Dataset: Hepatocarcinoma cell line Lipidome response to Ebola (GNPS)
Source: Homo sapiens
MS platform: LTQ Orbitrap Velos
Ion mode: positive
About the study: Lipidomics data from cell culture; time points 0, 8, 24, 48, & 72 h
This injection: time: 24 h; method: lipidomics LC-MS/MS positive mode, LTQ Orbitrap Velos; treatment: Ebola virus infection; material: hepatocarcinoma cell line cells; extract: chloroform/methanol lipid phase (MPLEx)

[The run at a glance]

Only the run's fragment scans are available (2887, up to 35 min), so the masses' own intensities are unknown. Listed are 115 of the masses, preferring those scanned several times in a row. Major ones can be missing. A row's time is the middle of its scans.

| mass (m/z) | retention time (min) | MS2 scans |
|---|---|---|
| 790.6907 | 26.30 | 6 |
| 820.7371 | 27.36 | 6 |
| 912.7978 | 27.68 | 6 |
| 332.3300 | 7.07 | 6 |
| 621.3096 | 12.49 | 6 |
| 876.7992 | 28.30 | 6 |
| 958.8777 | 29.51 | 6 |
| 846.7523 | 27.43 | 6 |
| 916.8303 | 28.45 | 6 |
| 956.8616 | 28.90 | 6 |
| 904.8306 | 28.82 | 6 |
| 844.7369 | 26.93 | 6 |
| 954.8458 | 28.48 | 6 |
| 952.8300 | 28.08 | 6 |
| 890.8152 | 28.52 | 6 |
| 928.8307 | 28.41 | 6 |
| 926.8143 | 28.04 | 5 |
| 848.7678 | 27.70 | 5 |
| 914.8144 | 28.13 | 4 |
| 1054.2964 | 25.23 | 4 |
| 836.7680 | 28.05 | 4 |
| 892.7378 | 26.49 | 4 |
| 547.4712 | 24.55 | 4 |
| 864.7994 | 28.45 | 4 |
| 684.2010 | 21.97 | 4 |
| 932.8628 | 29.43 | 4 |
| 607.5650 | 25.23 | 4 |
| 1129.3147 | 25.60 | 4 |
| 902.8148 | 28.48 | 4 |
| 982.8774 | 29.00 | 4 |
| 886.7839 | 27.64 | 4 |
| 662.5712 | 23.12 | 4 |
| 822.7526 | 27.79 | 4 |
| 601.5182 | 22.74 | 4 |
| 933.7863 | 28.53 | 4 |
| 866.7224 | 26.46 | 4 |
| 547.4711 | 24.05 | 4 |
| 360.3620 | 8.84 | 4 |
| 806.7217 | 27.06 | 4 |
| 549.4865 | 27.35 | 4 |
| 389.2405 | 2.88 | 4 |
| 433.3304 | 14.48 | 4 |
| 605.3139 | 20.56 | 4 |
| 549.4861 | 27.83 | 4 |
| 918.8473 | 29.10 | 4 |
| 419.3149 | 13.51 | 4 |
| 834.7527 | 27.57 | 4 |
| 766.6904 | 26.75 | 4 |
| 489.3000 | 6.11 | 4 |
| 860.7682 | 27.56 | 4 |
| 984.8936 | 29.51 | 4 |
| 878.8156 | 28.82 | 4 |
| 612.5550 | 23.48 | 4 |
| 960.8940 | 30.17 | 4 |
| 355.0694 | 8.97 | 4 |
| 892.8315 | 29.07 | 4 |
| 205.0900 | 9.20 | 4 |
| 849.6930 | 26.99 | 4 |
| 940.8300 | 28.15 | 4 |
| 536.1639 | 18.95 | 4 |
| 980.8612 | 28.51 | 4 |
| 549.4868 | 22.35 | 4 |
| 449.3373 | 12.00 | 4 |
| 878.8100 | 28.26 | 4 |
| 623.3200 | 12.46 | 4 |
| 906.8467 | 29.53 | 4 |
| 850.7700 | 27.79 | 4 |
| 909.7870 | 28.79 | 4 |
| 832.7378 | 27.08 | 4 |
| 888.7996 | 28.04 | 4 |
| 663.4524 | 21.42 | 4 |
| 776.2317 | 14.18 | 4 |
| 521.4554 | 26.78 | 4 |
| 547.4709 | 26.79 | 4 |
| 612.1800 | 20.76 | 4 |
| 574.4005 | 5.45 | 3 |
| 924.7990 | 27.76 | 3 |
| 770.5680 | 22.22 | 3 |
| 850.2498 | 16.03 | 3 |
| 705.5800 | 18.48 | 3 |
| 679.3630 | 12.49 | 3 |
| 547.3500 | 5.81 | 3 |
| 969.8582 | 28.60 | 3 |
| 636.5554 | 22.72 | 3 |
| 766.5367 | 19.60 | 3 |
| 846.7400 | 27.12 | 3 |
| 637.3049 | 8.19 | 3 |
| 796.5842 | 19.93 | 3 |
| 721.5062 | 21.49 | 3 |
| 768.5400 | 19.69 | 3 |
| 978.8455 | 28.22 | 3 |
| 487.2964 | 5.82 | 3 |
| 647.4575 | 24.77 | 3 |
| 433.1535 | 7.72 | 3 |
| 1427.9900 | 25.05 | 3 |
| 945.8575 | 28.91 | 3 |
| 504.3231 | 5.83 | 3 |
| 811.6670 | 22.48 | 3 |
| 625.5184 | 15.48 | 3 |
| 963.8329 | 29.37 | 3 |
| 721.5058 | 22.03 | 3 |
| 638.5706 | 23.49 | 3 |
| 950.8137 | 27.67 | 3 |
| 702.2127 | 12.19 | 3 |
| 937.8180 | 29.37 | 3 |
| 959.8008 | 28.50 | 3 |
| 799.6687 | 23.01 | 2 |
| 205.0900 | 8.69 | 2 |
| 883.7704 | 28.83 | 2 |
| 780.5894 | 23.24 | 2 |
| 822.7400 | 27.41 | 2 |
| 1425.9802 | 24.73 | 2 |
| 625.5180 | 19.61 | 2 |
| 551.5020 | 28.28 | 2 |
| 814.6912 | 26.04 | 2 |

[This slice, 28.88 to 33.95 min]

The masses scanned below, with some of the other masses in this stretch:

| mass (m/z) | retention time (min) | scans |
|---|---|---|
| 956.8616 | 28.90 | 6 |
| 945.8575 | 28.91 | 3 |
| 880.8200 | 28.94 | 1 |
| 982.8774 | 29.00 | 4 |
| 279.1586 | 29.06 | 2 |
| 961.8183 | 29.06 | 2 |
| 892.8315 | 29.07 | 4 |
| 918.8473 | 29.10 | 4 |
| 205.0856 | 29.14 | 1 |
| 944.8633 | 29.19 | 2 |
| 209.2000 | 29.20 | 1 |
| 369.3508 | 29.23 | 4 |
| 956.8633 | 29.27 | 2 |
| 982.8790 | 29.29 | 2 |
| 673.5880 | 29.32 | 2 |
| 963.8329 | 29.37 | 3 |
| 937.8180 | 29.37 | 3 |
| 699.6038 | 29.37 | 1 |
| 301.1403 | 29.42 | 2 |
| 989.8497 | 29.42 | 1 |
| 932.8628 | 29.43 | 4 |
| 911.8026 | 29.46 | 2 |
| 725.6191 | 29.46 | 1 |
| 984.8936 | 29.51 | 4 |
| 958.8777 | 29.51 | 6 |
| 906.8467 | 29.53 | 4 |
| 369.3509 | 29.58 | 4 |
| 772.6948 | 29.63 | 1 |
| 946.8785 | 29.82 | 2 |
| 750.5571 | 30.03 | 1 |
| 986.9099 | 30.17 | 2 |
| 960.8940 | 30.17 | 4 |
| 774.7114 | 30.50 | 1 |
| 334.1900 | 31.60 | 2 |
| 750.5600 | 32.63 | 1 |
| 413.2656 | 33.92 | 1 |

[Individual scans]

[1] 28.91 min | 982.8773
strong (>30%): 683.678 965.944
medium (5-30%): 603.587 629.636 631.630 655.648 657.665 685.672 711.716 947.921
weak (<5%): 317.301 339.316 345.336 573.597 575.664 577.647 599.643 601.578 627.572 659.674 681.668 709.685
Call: Ion formula probably C63H116NO6+. Much of the strong signal is not assigned to this ion.

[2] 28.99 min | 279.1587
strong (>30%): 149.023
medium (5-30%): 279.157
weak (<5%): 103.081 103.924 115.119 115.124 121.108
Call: Likely formula C16H22O4 ([M+H]+, ion C16H23O4+).
Ranked candidates for C16H22O4 [M+H]+:
- Dibutyl phthalate, CCCCOC(=O)c1ccccc1C(=O)OCCCC, p=29%
- Diisobutyl phthalate, CC(C)COC(=O)c1ccccc1C(=O)OCC(C)C, p=8%
- Octyl hydrogen phthalate, CCCCCCCCOC(=O)c1ccccc1C(=O)O, p=7%
- not listed, p=56%
Peak assignments:
- 279.157 C16H23O4+ precursor
- 149.023 C8H5O3+

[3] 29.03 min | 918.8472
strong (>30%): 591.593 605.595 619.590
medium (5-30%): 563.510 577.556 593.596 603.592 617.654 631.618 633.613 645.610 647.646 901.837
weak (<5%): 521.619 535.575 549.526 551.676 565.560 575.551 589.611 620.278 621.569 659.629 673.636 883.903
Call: Ion formula probably C58H112NO6+.

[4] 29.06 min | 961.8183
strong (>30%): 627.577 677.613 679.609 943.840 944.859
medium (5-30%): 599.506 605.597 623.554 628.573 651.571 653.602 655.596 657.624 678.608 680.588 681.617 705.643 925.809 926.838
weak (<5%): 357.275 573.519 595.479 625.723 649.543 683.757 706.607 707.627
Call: The ion is C61H110NaO6+. This scan alone may not settle the call.

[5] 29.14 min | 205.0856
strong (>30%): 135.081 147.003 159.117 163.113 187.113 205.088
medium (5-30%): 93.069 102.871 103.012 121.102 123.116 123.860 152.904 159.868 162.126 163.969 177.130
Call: Ion formula probably C12H13O3+. This scan alone may not settle the call.

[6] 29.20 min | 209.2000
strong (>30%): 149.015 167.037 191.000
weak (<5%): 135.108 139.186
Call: Likely siloxane background ion. This scan alone may not settle the call.

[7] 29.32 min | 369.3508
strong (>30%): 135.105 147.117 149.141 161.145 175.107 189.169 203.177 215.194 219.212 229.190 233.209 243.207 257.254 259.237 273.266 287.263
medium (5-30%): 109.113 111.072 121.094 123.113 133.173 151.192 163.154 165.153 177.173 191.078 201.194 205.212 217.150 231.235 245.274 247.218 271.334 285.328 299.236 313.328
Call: Ion formula probably C27H45+. This scan alone may not settle the call. Much of the strong signal is not assigned to this ion.

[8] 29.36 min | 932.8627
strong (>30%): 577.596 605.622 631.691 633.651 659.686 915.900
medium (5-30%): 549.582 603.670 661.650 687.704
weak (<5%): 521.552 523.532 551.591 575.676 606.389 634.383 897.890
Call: Ion formula probably C59H114NO6+.

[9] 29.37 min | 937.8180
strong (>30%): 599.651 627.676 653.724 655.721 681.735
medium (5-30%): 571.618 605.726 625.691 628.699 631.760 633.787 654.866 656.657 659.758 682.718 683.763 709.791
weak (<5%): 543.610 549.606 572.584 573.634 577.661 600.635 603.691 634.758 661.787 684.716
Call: The ion is C59H110NaO6+. This scan alone may not settle the call.

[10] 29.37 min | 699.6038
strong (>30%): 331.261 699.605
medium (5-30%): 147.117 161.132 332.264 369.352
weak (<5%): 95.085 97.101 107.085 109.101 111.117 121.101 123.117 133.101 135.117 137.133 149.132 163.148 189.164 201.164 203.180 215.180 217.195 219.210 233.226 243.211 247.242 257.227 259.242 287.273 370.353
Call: Probably CE 20:2, C47H80O2, as [M+Na]+.
Peak assignments:
- 699.605 C47H80NaO2+ precursor
- 369.352 C27H45+
- 331.261 C20H36NaO2+
- 161.132 C12H17+
- 147.117 C11H15+
- 135.117 C10H15+

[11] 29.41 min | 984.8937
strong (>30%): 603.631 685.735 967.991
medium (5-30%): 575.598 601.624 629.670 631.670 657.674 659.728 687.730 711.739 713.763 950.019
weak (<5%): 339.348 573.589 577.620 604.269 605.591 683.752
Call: The ion is C63H118NO6+. This scan alone may not settle the call.

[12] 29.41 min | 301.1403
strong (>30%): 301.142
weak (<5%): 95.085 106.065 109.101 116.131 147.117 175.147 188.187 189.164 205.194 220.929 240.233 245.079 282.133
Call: [M+Na]+ of C16H22O4; a weak lead is Dibutyl phthalate, CCCCOC(=O)c1ccccc1C(=O)OCCCC or something close to it.
Ranked candidates for C16H22O4 [M+Na]+:
- Dibutyl phthalate, CCCCOC(=O)c1ccccc1C(=O)OCCCC, p=35%
- Dibutyl terephthalate, CCCCOC(=O)c1ccc(C(=O)OCCCC)cc1, p=5%
- Diisobutyl phthalate, CC(C)COC(=O)c1ccccc1C(=O)OCC(C)C, p=3%
- not listed, p=57%
Peak assignments:
- 301.142 C16H22NaO4+ precursor
- 245.079 C12H14NaO4+
- 189.164 C14H21+
- 147.117 C11H15+
- 109.101 C8H13+
- 95.085 C7H11+

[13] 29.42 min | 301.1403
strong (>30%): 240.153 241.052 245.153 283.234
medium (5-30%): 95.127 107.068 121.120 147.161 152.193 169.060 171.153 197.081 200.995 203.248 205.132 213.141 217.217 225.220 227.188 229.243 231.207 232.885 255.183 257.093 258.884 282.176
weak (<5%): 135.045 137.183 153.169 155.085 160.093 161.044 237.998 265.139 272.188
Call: Ion formula probably C16H22NaO4+. This scan alone may not settle the call. Much of the strong signal is not assigned to this ion.

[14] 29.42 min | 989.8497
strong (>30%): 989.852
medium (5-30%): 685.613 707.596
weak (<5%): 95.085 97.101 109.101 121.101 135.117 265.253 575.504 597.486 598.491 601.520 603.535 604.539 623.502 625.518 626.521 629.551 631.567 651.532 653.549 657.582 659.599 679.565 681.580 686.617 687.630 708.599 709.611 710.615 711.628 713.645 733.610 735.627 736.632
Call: Likely formula C63H114O6 ([M+Na]+, ion C63H114NaO6+).
Peak assignments:
- 989.852 C63H114NaO6+ precursor
- 733.610 C47H82NaO4+
- 713.645 C47H85O4+
- 687.630 C45H83O4+
- 659.599 C43H79O4+
- 657.582 C43H77O4+
- 651.532 C41H72NaO4+
- 631.567 C41H75O4+
- 629.551 C41H73O4+
- 603.535 C39H71O4+
- 601.520 C39H69O4+
- 575.504 C37H67O4+
- 265.253 C18H33O+
- 135.117 C10H15+
- 121.101 C9H13+
- 109.101 C8H13+
- 97.101 C7H13+
- 95.085 C7H11+

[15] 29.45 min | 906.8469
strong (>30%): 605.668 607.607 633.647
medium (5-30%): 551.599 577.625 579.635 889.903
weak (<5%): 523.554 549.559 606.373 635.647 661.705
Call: Ion formula probably C57H112NO6+. This scan alone may not settle the call.

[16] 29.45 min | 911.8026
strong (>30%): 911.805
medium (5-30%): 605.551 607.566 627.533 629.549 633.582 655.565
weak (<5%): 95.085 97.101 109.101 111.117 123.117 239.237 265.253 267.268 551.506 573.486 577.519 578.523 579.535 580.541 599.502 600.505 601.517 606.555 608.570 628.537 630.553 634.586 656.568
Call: Likely formula C57H108O6 ([M+Na]+, ion C57H108NaO6+).
Peak assignments:
- 911.805 C57H108NaO6+ precursor
- 655.565 C41H76NaO4+
- 627.533 C39H72NaO4+
- 607.566 C39H75O4+
- 605.551 C39H73O4+
- 599.502 C37H68NaO4+
- 577.519 C37H69O4+
- 267.268 C18H35O+
- 265.253 C18H33O+
- 239.237 C16H31O+
- 123.117 C9H15+
- 109.101 C8H13+
- 97.101 C7H13+
- 95.085 C7H11+

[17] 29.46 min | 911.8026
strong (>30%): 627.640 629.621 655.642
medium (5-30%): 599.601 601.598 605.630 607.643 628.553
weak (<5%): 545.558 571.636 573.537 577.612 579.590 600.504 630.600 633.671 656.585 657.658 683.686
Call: Likely formula C57H108O6 ([M+Na]+, ion C57H108NaO6+). This scan alone may not settle the call.
Peak assignments:
- 629.621 C41H82NaO2+
- 627.640 C42H84NaO+

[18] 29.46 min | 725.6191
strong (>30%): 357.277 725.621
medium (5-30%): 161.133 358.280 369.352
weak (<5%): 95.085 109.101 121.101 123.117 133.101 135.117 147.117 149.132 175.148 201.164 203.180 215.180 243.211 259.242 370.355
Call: Tentatively the lipid CE 22:3 (C49H82O2, [M+Na]+).
Peak assignments:
- 725.621 C49H82NaO2+ precursor
- 369.352 C27H45+
- 357.277 C22H38NaO2+
- 161.133 C12H17+
- 147.117 C11H15+

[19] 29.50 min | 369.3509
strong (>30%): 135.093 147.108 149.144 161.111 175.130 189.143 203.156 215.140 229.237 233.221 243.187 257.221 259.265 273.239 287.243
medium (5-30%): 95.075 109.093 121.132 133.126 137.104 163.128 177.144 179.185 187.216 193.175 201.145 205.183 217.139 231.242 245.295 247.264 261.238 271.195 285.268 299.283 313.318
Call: The ion is C27H45+. This scan alone may not settle the call. Much of the strong signal is not assigned to this ion.

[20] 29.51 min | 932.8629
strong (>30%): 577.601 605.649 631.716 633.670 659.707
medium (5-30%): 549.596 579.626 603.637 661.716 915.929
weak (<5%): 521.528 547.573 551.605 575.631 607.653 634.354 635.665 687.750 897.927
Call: Ion formula probably C59H114NO6+.

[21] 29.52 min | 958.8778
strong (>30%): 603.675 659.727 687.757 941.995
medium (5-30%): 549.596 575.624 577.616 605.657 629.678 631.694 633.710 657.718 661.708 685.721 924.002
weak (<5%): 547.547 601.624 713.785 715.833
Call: Ion formula probably C61H116NO6+.

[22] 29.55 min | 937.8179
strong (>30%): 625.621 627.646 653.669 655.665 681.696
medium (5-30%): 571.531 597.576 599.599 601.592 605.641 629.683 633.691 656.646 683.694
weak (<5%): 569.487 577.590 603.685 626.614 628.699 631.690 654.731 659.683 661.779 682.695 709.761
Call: The ion is C59H110NaO6+. This scan alone may not settle the call.

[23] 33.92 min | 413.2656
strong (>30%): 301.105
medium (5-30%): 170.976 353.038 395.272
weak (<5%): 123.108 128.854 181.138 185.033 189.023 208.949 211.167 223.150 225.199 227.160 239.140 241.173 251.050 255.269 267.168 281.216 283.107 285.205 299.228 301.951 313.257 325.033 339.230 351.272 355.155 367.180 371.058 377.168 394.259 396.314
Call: Ion formula probably C24H38NaO4+. This scan alone may not settle the call. Much of the strong signal is not assigned to this ion.

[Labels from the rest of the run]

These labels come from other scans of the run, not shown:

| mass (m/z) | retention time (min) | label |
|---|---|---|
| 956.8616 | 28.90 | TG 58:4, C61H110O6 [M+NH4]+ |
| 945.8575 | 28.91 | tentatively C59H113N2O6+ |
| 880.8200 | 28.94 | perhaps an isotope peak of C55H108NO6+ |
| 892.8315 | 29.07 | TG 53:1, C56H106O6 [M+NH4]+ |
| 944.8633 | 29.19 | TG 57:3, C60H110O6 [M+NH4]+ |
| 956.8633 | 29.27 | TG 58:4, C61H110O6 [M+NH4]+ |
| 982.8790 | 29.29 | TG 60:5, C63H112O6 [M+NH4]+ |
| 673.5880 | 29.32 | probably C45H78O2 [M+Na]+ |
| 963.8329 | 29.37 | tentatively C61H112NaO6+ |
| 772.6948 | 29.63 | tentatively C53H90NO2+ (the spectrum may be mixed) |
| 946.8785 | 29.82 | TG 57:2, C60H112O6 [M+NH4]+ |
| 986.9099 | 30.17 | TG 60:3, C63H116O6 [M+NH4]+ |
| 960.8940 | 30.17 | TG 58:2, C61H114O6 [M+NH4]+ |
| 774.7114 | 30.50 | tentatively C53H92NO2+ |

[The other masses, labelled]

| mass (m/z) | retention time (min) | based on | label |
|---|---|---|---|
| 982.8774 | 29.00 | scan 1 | tentatively C63H116NO6+ (the spectrum may be mixed) |
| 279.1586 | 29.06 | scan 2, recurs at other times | probably C16H22O4 [M+H]+ (perhaps background, or a peak's tail) |
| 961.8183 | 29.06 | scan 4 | probably C61H110NaO6+ |
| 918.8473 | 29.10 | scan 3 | tentatively C58H112NO6+ |
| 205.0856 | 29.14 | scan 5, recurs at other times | tentatively C12H13O3+ (perhaps background, or a peak's tail) |
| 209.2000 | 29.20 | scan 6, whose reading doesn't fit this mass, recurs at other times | unknown (perhaps background, or a peak's tail) |
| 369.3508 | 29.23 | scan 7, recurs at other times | tentatively C27H45+ (the spectrum may be mixed) (perhaps background, or a peak's tail) |
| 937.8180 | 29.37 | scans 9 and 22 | probably C59H110NaO6+ |
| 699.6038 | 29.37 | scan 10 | likely CE 20:2, C47H80O2 [M+Na]+ |
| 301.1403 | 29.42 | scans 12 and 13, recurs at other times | tentatively Dibutyl phthalate or an isomer, C16H22O4 [M+Na]+, usually a lab contaminant (perhaps background, or a peak's tail) |
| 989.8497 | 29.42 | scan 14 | probably C63H114O6 [M+Na]+ |
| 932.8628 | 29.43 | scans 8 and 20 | tentatively C59H114NO6+ |
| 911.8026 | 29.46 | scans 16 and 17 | probably C57H108O6 [M+Na]+ |
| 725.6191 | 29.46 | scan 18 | tentatively CE 22:3, C49H82O2 [M+Na]+ |
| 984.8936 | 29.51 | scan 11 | probably C63H118NO6+ |
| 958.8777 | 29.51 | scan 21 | tentatively C61H116NO6+ |
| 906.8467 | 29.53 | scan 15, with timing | probably [M+NH4]+ of the molecule that gives 911.8026 (C57H108O6) |
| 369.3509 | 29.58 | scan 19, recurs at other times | probably C27H45+ (the spectrum may be mixed) (perhaps background, or a peak's tail) |
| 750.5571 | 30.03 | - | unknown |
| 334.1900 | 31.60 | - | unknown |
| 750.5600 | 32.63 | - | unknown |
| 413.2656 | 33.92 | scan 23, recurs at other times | tentatively C24H38NaO4+ (the spectrum may be mixed) (perhaps background, or a peak's tail) |

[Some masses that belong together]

- At 29.46 min, 2 masses probably come from one molecule, C57H108O6: 911.8026 [M+Na]+ and 906.8467 [M+NH4]+.